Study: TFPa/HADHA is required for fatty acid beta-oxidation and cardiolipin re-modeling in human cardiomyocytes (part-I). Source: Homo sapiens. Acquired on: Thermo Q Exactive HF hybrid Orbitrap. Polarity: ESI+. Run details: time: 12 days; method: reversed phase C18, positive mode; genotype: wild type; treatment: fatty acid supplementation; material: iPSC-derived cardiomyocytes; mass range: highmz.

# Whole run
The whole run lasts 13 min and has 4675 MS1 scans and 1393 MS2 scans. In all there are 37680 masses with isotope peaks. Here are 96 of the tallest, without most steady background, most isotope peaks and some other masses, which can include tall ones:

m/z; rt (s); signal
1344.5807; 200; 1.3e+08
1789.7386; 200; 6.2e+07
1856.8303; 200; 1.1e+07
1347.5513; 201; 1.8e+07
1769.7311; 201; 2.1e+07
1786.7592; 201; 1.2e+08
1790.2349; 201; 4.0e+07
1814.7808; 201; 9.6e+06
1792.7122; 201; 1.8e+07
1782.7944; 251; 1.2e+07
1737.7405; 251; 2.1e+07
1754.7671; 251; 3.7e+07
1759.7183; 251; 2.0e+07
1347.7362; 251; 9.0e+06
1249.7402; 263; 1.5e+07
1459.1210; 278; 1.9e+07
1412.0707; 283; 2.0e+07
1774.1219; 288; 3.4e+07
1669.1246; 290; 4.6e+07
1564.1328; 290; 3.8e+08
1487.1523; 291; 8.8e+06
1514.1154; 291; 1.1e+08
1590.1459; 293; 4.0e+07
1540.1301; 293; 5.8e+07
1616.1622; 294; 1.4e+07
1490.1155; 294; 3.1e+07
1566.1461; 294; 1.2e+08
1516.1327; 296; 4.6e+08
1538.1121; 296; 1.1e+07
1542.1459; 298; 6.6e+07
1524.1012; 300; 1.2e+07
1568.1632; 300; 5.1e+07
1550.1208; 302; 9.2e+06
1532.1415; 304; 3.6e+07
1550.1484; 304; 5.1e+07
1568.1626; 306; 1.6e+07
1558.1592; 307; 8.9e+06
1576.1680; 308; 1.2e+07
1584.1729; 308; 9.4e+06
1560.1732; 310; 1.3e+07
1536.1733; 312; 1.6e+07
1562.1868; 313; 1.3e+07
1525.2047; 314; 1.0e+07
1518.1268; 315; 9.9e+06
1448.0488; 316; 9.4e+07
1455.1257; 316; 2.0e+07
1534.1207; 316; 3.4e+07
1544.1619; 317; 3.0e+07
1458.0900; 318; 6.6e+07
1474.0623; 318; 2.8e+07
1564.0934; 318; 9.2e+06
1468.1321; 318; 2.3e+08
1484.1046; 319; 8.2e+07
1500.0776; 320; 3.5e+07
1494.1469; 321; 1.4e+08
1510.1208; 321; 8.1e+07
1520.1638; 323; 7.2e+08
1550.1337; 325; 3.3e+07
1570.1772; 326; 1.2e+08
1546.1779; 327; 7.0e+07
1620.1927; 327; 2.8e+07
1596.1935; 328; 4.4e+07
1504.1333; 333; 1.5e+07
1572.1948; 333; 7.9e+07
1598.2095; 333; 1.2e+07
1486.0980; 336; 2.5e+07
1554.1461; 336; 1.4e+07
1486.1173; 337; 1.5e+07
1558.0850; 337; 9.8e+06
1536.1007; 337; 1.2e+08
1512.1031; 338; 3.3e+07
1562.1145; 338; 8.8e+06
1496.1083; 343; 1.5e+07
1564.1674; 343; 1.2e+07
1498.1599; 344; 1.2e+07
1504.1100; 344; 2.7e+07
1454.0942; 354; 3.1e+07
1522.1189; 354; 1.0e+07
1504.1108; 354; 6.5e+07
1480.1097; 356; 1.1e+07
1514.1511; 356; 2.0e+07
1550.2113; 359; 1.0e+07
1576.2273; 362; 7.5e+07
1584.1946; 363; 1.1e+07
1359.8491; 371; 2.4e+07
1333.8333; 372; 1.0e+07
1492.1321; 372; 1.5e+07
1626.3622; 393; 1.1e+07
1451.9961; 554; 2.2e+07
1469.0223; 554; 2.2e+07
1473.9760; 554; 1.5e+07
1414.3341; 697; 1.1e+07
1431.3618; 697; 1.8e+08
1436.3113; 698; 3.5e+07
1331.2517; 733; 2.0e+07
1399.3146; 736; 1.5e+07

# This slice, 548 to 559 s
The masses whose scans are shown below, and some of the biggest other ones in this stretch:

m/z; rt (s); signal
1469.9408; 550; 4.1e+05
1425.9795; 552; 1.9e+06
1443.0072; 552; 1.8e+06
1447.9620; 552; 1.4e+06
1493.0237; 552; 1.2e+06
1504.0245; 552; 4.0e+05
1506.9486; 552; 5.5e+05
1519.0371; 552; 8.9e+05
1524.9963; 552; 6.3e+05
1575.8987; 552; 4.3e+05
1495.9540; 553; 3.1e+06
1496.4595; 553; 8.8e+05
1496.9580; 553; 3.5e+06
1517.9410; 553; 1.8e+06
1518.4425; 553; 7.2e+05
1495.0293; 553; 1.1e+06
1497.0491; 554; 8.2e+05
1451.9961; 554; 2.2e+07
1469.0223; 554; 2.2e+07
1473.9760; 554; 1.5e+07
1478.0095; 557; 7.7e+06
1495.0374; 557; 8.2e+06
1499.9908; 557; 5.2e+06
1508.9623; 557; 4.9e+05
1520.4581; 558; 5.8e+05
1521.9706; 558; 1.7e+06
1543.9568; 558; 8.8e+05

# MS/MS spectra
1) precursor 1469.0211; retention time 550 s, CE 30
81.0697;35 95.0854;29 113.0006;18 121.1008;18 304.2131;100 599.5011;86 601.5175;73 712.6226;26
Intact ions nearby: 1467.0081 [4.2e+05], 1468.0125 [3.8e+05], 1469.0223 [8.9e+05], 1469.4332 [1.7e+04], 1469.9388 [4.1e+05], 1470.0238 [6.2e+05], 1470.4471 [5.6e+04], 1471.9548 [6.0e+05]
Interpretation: Ion formula probably C81H148NO17P2+. Confidence 0.54.
Peaks: 81.0697 = C6H9+; 95.0854 = C7H11+; 113.0006 = CH6O4P+; 121.1008 = C9H13+; 304.2131 = C15H30NO5+

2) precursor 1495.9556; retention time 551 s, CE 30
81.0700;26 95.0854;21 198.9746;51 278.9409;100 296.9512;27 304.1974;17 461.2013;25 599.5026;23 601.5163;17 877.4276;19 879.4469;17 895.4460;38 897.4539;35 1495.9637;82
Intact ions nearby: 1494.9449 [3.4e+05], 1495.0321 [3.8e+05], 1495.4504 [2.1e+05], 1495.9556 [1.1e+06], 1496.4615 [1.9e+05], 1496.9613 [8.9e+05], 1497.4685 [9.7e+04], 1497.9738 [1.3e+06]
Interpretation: Elutes with scan 1, and the two masses fit one molecule, C81H144O17P2, as [M+NH4]+ there and [M+2Na-H]+ here. From this scan alone: Low-mass fragments fit 95.0854 C7H11+, 81.0700 C6H9+. No formula scored well. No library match.

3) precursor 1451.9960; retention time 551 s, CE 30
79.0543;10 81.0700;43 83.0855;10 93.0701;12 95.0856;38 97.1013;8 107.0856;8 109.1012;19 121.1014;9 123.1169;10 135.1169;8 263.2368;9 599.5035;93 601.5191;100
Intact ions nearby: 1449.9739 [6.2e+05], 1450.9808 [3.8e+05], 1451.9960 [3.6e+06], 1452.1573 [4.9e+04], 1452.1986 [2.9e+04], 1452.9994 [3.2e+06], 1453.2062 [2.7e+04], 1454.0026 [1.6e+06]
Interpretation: Appears at about the same time as scan 1, and the two masses fit one molecule, C81H144O17P2, as [M+NH4]+ there and [M+H]+ here. That would make the ion C81H145O17P2+.

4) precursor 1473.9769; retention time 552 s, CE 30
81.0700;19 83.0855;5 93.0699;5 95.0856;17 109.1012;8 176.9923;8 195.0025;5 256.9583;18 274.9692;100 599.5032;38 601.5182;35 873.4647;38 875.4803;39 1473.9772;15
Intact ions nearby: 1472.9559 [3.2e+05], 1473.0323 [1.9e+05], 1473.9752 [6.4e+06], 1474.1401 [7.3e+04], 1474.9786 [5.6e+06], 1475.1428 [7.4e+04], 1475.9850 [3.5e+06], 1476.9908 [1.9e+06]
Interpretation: Comes out with scan 1, and together they fit one molecule, C81H144O17P2, as [M+NH4]+ there and [M+Na]+ here. Likely the lipid CL 72:7 (C81H144O17P2, [M+Na]+). Confidence 0.74.
Peaks: 81.0700 = C6H9+; 83.0855 = C6H11+; 93.0699 = C7H9+; 95.0856 = C7H11+; 109.1012 = C8H13+; 176.9923 = C3H7NaO5P+; 195.0025 = C3H9NaO6P+; 256.9583 = C3H8NaO8P2+; 274.9692 = C3H10NaO9P2+; 1473.9772 = precursor

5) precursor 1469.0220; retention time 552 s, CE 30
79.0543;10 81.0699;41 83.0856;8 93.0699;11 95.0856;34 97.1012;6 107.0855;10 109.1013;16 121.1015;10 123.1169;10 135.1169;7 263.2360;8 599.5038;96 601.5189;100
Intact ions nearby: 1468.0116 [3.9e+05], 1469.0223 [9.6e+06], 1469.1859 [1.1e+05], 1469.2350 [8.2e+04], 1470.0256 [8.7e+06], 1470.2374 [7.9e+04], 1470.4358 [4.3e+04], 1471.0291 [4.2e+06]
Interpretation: Elutes with scan 4, and the two masses fit one molecule, C81H144O17P2, as [M+Na]+ there and [M+NH4]+ here. So this ion is probably C81H148NO17P2+.

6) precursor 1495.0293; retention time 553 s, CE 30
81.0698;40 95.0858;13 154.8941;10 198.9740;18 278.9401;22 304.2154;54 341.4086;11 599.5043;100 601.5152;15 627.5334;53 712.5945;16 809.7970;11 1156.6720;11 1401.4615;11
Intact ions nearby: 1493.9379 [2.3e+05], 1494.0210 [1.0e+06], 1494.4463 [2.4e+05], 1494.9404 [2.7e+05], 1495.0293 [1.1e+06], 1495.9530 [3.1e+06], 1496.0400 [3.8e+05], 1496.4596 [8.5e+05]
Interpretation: Ion formula probably C83H150NO17P2+. A better scan would help confirm this. Much of the strong signal is not assigned to this ion.

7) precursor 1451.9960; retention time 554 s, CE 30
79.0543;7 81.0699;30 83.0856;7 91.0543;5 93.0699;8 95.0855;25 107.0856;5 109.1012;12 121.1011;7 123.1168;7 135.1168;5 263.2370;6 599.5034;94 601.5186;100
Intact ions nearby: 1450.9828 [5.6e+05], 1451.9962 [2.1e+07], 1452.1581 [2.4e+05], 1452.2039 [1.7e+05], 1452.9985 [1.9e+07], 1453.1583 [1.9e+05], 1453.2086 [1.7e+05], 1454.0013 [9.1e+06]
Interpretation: Comes out with scan 4, and the two masses fit one molecule, C81H144O17P2, as [M+Na]+ there and [M+H]+ here. That would make the ion C81H145O17P2+.

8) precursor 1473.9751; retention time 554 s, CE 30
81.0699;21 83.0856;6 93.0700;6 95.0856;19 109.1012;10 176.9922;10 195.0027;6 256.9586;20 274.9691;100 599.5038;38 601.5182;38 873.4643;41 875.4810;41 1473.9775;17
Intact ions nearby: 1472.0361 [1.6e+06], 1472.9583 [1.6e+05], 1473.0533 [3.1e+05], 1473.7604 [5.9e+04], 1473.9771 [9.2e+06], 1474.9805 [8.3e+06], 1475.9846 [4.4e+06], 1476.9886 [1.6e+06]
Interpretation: Comes out with scan 1, and the two masses fit one molecule, C81H144O17P2, as [M+NH4]+ there and [M+Na]+ here. Likely the lipid CL 72:7 (C81H144O17P2, [M+Na]+). Confidence 0.74.
Peaks: 81.0699 = C6H9+; 83.0856 = C6H11+; 93.0700 = C7H9+; 95.0856 = C7H11+; 109.1012 = C8H13+; 176.9922 = C3H7NaO5P+; 195.0027 = C3H9NaO6P+; 256.9586 = C3H8NaO8P2+; 274.9691 = C3H10NaO9P2+; 1473.9775 = precursor

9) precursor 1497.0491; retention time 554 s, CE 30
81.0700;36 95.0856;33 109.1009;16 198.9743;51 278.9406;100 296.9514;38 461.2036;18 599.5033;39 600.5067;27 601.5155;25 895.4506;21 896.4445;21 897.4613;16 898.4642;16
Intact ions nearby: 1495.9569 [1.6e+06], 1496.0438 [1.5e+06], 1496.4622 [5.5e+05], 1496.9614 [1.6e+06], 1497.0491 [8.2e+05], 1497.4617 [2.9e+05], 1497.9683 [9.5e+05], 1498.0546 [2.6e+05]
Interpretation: Ion formula probably C83H150NO17P2+. What was isolated is the M+2 isotope of that ion. Confidence 0.71. The spectrum may be mixed.

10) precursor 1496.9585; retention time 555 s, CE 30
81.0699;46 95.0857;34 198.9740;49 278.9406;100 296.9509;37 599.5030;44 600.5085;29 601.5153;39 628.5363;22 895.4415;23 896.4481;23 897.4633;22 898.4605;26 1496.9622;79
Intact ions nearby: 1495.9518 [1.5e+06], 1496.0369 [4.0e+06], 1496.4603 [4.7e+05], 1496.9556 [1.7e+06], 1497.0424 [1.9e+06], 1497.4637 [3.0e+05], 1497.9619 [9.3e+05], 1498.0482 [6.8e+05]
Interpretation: Low-mass fragments fit 95.0857 C7H11+, 81.0699 C6H9+. No formula scored well. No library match. The spectrum may be mixed.

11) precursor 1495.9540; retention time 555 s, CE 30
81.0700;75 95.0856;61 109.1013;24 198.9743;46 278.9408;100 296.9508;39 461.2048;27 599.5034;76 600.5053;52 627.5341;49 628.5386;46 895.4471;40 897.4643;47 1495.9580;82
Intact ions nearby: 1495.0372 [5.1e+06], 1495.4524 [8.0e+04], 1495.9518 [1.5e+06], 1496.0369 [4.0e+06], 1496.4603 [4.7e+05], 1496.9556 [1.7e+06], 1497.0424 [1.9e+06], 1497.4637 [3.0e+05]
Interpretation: Elutes with scan 4, and the two masses fit one molecule, C81H144O17P2, as [M+Na]+ there and [M+2Na-H]+ here. From this scan alone: Low-mass fragments fit 109.1013 C8H13+, 95.0856 C7H11+, 81.0700 C6H9+. No formula scored well. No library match. The spectrum may be mixed.

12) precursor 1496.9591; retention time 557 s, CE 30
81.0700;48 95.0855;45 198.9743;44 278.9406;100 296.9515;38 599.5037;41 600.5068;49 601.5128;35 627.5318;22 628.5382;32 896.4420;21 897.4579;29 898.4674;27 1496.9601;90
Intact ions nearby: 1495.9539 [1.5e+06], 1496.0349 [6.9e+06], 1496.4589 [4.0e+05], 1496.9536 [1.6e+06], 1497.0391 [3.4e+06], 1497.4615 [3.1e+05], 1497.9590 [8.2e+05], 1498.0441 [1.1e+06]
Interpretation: Low-mass fragments fit 95.0855 C7H11+, 81.0700 C6H9+. No formula scored well. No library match. The spectrum may be mixed.

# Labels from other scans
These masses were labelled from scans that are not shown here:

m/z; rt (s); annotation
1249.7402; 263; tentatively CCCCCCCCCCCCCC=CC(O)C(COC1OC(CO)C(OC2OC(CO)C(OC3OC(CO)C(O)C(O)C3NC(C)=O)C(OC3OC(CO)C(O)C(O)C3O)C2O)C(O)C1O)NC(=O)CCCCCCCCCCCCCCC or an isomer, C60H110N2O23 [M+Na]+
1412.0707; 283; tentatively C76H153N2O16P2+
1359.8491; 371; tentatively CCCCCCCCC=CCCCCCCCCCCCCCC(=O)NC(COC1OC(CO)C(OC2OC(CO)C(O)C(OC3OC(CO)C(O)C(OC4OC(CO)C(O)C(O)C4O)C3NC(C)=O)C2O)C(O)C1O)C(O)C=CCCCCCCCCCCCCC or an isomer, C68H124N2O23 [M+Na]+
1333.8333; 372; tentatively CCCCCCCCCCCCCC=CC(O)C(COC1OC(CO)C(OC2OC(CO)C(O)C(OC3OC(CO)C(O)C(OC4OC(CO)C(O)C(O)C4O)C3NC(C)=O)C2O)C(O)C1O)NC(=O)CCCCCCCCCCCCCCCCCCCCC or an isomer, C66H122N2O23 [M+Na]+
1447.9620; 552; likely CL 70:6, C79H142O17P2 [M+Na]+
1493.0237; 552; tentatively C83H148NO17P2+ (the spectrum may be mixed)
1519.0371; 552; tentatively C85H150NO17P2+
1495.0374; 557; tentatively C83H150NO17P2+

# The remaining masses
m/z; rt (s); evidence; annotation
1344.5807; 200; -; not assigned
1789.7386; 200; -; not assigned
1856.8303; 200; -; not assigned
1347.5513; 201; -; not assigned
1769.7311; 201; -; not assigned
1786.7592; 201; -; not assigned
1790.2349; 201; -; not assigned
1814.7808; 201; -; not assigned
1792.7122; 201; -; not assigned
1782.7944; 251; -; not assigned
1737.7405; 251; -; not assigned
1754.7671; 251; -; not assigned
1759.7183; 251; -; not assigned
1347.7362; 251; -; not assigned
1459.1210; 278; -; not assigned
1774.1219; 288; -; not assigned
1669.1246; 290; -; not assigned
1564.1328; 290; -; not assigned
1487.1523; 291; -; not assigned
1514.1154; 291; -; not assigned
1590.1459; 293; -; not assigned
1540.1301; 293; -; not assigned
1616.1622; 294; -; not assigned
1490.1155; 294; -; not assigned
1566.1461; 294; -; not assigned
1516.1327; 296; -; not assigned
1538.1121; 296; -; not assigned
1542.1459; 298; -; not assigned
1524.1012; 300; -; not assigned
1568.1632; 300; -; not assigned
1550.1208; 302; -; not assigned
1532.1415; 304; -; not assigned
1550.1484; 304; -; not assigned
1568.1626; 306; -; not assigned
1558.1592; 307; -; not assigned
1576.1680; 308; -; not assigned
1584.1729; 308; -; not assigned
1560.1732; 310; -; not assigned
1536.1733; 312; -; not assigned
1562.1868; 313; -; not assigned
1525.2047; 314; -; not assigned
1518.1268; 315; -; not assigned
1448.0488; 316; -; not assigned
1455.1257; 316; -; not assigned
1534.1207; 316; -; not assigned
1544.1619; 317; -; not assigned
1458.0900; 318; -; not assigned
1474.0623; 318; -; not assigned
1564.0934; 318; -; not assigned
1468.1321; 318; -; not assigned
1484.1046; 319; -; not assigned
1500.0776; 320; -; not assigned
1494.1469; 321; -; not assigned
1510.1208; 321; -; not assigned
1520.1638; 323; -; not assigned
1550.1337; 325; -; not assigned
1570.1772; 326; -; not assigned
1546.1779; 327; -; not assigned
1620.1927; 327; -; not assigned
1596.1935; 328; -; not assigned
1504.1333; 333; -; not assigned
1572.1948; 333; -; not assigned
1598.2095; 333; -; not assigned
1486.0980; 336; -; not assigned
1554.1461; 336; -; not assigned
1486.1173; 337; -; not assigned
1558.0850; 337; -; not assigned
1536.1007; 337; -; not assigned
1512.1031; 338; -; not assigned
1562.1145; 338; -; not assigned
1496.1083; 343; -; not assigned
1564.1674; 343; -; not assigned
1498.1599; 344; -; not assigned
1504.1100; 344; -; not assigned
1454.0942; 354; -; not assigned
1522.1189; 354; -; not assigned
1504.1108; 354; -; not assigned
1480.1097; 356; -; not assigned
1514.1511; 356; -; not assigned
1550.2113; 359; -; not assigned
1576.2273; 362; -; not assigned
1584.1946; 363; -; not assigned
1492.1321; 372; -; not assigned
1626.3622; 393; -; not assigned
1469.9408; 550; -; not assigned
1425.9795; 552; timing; probably [M+H]+ of the molecule that gives 1447.9620 (likely CL 70:6)
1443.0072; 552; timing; probably [M+NH4]+ of the molecule that gives 1447.9620 (likely CL 70:6)
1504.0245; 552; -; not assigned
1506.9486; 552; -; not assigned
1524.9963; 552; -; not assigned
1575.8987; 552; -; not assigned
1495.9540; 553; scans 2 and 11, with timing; probably [M+2Na-H]+ of the molecule that gives 1473.9760 (likely CL 72:7)
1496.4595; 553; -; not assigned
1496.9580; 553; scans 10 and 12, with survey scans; probably an isotope peak of 1495.9540
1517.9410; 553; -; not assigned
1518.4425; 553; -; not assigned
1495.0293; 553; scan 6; tentatively C83H150NO17P2+ (the spectrum may be mixed)
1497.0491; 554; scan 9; perhaps an isotope peak of C83H150NO17P2+
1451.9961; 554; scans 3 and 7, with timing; probably [M+H]+ of the molecule that gives 1473.9760 (likely CL 72:7)
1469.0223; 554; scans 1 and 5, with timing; probably [M+NH4]+ of the molecule that gives 1473.9760 (likely CL 72:7)
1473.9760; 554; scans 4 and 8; likely CL 72:7, C81H144O17P2 [M+Na]+
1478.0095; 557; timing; probably [M+H]+ of the molecule that gives 1495.0374 (tentatively C83H146O17P2)
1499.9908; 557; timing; probably [M+Na]+ of the molecule that gives 1495.0374 (tentatively C83H146O17P2)
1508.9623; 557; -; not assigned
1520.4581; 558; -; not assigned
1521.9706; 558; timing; probably [M+2Na-H]+ of the molecule that gives 1495.0374 (tentatively C83H146O17P2)
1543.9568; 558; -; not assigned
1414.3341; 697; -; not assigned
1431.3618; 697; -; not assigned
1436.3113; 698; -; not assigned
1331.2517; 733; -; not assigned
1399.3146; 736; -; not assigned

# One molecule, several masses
- At 552 s, 3 masses probably come from one molecule, likely CL 70:6 (C79H142O17P2): 1447.9620 [M+Na]+, 1425.9795 [M+H]+ and 1443.0072 [M+NH4]+.
- At 554 s, 4 masses probably come from one molecule, likely CL 72:7 (C81H144O17P2): 1473.9760 [M+Na]+, 1451.9961 [M+H]+, 1469.0223 [M+NH4]+ and 1495.9540 [M+2Na-H]+.
- At 557 s, 4 masses probably come from one molecule, C83H146O17P2: 1495.0374 [M+NH4]+, 1478.0095 [M+H]+, 1499.9908 [M+Na]+ and 1521.9706 [M+2Na-H]+.